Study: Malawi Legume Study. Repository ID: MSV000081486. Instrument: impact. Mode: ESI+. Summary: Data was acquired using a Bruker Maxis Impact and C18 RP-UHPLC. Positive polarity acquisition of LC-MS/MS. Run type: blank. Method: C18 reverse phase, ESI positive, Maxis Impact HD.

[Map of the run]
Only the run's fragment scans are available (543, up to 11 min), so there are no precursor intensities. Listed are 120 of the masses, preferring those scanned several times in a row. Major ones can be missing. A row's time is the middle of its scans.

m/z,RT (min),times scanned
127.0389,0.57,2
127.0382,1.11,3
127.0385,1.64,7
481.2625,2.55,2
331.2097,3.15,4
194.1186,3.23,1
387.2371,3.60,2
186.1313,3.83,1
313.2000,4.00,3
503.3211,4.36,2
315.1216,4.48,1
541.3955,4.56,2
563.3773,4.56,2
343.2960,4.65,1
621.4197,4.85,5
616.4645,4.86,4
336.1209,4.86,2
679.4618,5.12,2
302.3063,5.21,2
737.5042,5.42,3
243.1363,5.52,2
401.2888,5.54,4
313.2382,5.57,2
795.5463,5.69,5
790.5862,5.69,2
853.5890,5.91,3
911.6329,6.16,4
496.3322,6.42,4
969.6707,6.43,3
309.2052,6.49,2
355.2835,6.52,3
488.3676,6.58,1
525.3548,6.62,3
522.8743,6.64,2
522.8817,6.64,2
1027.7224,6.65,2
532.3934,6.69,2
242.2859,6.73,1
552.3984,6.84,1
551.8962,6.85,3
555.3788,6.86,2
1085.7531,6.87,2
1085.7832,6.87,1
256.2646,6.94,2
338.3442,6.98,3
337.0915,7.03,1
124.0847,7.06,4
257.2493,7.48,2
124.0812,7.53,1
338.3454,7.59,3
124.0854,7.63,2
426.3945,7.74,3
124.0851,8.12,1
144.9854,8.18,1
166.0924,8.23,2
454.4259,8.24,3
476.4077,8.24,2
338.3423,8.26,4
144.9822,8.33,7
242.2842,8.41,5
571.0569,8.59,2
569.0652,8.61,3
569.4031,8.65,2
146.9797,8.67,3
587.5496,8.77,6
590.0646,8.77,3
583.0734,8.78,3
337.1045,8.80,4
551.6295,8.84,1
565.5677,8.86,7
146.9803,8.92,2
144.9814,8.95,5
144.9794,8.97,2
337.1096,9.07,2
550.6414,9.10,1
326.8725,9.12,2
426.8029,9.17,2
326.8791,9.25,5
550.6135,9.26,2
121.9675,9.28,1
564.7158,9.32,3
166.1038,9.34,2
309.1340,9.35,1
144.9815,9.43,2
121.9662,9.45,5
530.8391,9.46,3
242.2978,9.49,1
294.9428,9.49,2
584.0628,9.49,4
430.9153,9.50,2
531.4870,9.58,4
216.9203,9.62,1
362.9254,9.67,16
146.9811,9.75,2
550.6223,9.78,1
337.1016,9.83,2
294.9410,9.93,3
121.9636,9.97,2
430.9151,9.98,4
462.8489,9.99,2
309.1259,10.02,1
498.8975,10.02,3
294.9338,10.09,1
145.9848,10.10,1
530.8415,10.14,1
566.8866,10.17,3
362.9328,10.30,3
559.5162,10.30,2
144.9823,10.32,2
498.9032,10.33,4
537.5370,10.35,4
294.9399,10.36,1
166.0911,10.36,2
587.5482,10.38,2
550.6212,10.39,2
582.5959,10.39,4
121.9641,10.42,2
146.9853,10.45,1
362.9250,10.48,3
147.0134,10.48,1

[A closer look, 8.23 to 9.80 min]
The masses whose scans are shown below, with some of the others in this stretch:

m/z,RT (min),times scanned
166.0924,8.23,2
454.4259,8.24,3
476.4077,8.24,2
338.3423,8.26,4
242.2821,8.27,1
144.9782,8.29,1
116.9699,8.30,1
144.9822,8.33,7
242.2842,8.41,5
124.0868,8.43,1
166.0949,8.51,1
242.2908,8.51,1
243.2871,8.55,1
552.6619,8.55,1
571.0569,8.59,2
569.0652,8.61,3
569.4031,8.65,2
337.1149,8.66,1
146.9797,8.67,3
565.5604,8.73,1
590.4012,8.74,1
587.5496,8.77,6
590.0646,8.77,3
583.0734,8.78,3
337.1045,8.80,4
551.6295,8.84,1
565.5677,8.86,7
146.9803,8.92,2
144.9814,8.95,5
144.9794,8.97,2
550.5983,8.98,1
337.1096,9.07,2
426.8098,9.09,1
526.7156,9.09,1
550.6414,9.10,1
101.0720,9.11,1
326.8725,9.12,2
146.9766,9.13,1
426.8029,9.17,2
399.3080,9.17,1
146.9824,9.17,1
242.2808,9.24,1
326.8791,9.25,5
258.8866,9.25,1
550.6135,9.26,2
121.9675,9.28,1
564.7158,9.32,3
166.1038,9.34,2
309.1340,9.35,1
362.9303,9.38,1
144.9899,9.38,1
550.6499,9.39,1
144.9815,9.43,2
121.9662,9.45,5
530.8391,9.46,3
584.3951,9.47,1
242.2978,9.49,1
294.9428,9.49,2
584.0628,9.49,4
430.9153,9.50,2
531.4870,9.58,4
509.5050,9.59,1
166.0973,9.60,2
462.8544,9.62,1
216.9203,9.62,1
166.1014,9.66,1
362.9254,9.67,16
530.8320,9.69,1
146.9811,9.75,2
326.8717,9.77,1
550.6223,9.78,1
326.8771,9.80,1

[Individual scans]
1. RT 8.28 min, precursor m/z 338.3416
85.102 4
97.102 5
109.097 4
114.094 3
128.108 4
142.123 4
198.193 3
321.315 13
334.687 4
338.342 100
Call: Ion C22H44NO+, likely [M+H]+ of C22H43NO; structure open.

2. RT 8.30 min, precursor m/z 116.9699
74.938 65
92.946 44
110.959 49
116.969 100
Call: Likely inorganic or metal-containing ion. Confidence 0.80.

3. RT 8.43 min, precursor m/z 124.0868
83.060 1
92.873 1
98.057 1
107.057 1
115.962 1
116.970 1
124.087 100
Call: Composition C6H10N3+; not identified further. A better scan would help confirm this.

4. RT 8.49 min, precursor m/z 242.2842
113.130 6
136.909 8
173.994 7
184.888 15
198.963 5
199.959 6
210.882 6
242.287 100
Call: Ion formula probably C16H36N+.

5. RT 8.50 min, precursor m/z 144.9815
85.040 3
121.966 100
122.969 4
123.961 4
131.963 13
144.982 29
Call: Likely inorganic or metal-containing ion. Confidence 0.80.

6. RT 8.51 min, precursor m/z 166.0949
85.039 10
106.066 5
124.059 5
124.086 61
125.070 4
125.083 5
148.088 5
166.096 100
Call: Ion C8H12N3O+, likely [M+H]+ of C8H11N3O; structure open.

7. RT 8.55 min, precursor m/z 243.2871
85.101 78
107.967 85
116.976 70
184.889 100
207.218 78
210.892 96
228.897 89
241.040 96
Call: Ion formula probably C16H36N+. What was isolated is the M+1 isotope of that ion.

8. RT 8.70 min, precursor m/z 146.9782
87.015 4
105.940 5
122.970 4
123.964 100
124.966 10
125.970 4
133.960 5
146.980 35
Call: Likely inorganic or metal-containing ion. Confidence 0.80.

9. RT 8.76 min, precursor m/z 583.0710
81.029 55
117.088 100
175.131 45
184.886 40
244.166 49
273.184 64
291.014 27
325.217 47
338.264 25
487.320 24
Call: Likely inorganic or metal-containing ion. A better scan would help confirm this. Confidence 0.75.

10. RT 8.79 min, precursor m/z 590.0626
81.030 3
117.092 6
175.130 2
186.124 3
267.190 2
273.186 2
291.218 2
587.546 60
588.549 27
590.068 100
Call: Likely inorganic or metal-containing ion. A better scan would help confirm this. Confidence 0.75.

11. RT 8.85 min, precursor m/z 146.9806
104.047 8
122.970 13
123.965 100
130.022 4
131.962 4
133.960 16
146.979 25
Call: Likely inorganic or metal-containing ion. Confidence 0.80.

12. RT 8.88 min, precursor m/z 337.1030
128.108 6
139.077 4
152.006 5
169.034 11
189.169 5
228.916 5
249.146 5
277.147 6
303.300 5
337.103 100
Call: Ion formula probably C18H18NaO5+. A better scan would help confirm this.

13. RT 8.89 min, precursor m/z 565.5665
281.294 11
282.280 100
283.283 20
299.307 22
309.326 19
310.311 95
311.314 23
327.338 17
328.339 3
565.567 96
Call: [M+H]+ of C36H72N2O2; probably N-[2-(hexadecanoylamino)ethyl]octadecanamide, CCCCCCCCCCCCCCCCCC(=O)NCCNC(=O)CCCCCCCCCCCCCCC or a near isomer. Confidence 0.73.
Annotated peaks:
281.294: C18H37N2+
282.280: C18H36NO+
299.307: C18H39N2O+
309.326: C20H41N2+
310.311: C20H40NO+
327.338: C20H43N2O+
565.567: C36H73N2O2+ (precursor)

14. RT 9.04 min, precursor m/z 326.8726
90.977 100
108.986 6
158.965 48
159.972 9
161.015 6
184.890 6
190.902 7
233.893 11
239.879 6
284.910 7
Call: Likely inorganic or metal-containing ion. A better scan would help confirm this. Confidence 0.68.

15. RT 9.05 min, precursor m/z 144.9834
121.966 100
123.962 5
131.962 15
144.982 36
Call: Ion formula probably C5H2N2NaS+. The call may need more than this one scan. Much of the strong signal is not assigned to this ion.

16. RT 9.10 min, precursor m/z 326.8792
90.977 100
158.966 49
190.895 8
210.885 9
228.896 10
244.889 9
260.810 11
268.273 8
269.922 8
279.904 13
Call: Probably not a sample metabolite as such: salt cluster ion, C2H4O4Cl2F3Na3K+. A better scan would help confirm this. Confidence 0.89.

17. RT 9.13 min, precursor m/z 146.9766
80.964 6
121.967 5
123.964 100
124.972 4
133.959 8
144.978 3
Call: Likely inorganic or metal-containing ion. Confidence 0.80.

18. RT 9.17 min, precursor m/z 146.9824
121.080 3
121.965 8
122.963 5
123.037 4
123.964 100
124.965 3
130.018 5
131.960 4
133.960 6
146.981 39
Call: Likely inorganic or metal-containing ion. Confidence 0.80.

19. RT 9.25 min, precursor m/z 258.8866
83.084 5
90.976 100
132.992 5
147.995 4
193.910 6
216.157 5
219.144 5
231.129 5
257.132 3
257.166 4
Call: Likely inorganic or metal-containing ion. A better scan would help confirm this. Confidence 0.54.

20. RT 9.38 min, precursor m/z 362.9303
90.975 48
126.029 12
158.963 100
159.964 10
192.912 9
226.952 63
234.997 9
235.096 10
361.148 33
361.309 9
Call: Likely inorganic or metal-containing ion. Confidence 0.80.

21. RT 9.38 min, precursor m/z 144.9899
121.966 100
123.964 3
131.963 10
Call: Likely inorganic or metal-containing ion. Confidence 0.80.

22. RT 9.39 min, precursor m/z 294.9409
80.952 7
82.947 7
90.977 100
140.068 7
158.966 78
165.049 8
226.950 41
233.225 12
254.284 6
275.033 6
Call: Likely salt cluster ion. Confidence 0.80.

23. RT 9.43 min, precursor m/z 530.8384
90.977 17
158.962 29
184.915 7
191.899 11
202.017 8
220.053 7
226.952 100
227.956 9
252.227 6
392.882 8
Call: Likely inorganic or metal-containing ion. A better scan would help confirm this. Confidence 0.66.

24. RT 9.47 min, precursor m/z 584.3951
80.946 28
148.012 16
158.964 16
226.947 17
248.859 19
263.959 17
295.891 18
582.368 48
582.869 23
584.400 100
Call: Not annotated.

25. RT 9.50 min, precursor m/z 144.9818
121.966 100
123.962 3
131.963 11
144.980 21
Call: Likely inorganic or metal-containing ion. Confidence 0.80.

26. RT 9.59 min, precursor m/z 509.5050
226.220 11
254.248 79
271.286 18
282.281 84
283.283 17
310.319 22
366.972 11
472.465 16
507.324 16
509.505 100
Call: [M+H]+ of C32H64N2O2; probably N-[2-(tetradecanoylamino)ethyl]hexadecanamide, CCCCCCCCCCCCCCCC(=O)NCCNC(=O)CCCCCCCCCCCCC or a near isomer. A better scan would help confirm this. Confidence 0.71.
Annotated peaks:
254.248: C16H32NO+
282.281: C18H36NO+
509.505: C32H65N2O2+ (precursor)

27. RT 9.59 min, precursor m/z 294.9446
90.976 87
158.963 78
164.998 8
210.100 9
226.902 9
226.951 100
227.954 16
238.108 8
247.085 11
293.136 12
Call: Likely inorganic or metal-containing ion. Confidence 0.80.

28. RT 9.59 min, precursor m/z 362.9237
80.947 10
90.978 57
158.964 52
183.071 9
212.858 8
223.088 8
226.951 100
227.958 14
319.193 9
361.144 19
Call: Likely salt cluster ion. Confidence 0.80.

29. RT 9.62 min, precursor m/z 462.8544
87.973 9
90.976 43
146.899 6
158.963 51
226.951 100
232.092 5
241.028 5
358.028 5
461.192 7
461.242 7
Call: Likely inorganic or metal-containing ion. Confidence 0.80.

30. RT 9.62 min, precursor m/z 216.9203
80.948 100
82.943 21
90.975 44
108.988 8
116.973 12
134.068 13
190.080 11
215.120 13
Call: Ion formula probably C5H4Cl3O3+. A better scan would help confirm this.

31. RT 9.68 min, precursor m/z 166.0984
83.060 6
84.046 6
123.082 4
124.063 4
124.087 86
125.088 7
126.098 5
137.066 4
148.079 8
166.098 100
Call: Ion C8H12N3O+, likely [M+H]+ of C8H11N3O; structure open. A better scan would help confirm this. Confidence 0.77.
Annotated peaks:
83.060: C4H7N2+
124.087: C6H10N3+
166.098: C8H12N3O+ (precursor)
Chance of each structure for C8H11N3O [M+H]+:
0.07 N-(2,5-dimethylpyrimidin-4-yl)acetamide, CC(=O)Nc1nc(C)ncc1C (in silico)
0.03 CC(=O)Nc1cnc(C)nc1C (in silico)
0.03 CC(=O)Nc1nc(C)cnc1C (in silico)
0.87 none of these

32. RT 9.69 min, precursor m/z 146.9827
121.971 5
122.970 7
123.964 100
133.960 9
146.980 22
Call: Likely inorganic or metal-containing ion. Confidence 0.80.

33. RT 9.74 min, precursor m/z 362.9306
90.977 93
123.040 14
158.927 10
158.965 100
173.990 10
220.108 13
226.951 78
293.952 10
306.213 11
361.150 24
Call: Likely inorganic or metal-containing ion. Confidence 0.80.

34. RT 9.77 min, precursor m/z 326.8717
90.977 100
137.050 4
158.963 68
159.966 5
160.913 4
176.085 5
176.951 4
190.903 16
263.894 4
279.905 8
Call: Likely inorganic or metal-containing ion. A better scan would help confirm this. Confidence 0.52.

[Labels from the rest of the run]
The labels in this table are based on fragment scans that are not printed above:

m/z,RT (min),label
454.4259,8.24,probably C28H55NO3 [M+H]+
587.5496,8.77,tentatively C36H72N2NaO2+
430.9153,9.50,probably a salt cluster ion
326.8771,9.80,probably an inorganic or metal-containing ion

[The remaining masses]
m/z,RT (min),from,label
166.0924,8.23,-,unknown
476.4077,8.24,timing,probably [M+Na]+ of the molecule that gives 454.4259 (C28H55NO3)
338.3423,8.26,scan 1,probably C22H43NO [M+H]+
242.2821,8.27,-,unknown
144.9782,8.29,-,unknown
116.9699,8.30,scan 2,probably an inorganic or metal-containing ion
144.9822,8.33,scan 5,probably an inorganic or metal-containing ion
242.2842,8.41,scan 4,tentatively C16H36N+
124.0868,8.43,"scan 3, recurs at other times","probably C6H10N3+ (perhaps background, or a peak's tail)"
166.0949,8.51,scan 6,probably C8H11N3O [M+H]+
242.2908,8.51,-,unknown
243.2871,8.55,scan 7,perhaps an isotope peak of C16H36N+
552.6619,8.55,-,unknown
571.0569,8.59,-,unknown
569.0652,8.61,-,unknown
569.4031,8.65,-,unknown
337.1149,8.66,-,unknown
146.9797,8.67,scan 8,probably an inorganic or metal-containing ion
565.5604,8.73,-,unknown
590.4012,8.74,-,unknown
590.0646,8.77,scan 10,probably an inorganic or metal-containing ion
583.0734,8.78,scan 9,probably an inorganic or metal-containing ion
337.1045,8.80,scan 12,tentatively C18H18NaO5+
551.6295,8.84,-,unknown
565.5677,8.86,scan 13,"likely N-[2-(hexadecanoylamino)ethyl]octadecanamide or an isomer, C36H72N2O2 [M+H]+, usually a lab contaminant"
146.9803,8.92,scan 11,probably an inorganic or metal-containing ion
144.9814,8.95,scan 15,tentatively C5H2N2NaS+ (the spectrum may be mixed)
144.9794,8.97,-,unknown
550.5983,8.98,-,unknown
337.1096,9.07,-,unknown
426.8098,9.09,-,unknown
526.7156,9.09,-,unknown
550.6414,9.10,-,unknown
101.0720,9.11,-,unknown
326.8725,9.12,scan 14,probably an inorganic or metal-containing ion
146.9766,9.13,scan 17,probably an inorganic or metal-containing ion
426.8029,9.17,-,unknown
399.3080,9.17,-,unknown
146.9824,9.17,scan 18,probably an inorganic or metal-containing ion
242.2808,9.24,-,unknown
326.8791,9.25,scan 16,probably a salt cluster ion
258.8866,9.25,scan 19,probably an inorganic or metal-containing ion
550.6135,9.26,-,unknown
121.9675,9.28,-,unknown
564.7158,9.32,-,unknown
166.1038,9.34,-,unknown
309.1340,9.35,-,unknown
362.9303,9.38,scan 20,probably an inorganic or metal-containing ion
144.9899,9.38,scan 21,probably an inorganic or metal-containing ion
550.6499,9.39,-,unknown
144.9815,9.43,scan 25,probably an inorganic or metal-containing ion
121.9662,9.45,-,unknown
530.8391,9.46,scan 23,probably an inorganic or metal-containing ion
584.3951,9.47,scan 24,unknown
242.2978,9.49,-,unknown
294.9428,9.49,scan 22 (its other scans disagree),probably a salt cluster ion
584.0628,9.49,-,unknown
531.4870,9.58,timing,"probably [M+Na]+ of the molecule that gives 509.5050 (C32H64N2O2), usually a lab contaminant"
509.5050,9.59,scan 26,"likely N-[2-(tetradecanoylamino)ethyl]hexadecanamide or an isomer, C32H64N2O2 [M+H]+, usually a lab contaminant"
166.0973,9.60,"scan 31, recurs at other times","probably C8H11N3O [M+H]+ (perhaps background, or a peak's tail)"
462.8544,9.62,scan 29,probably an inorganic or metal-containing ion
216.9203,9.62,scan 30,tentatively C5H4Cl3O3+
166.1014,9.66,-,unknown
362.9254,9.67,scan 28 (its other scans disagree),probably a salt cluster ion
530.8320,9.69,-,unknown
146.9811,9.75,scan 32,probably an inorganic or metal-containing ion
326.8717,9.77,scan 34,probably an inorganic or metal-containing ion
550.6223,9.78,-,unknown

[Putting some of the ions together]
- At 8.24 min, 2 masses probably come from one molecule, C28H55NO3: 454.4259 [M+H]+ and 476.4077 [M+Na]+.
- At 9.59 min, 2 masses probably come from one molecule, likely N-[2-(tetradecanoylamino)ethyl]hexadecanamide or an isomer (C32H64N2O2), usually a lab contaminant: 509.5050 [M+H]+ and 531.4870 [M+Na]+.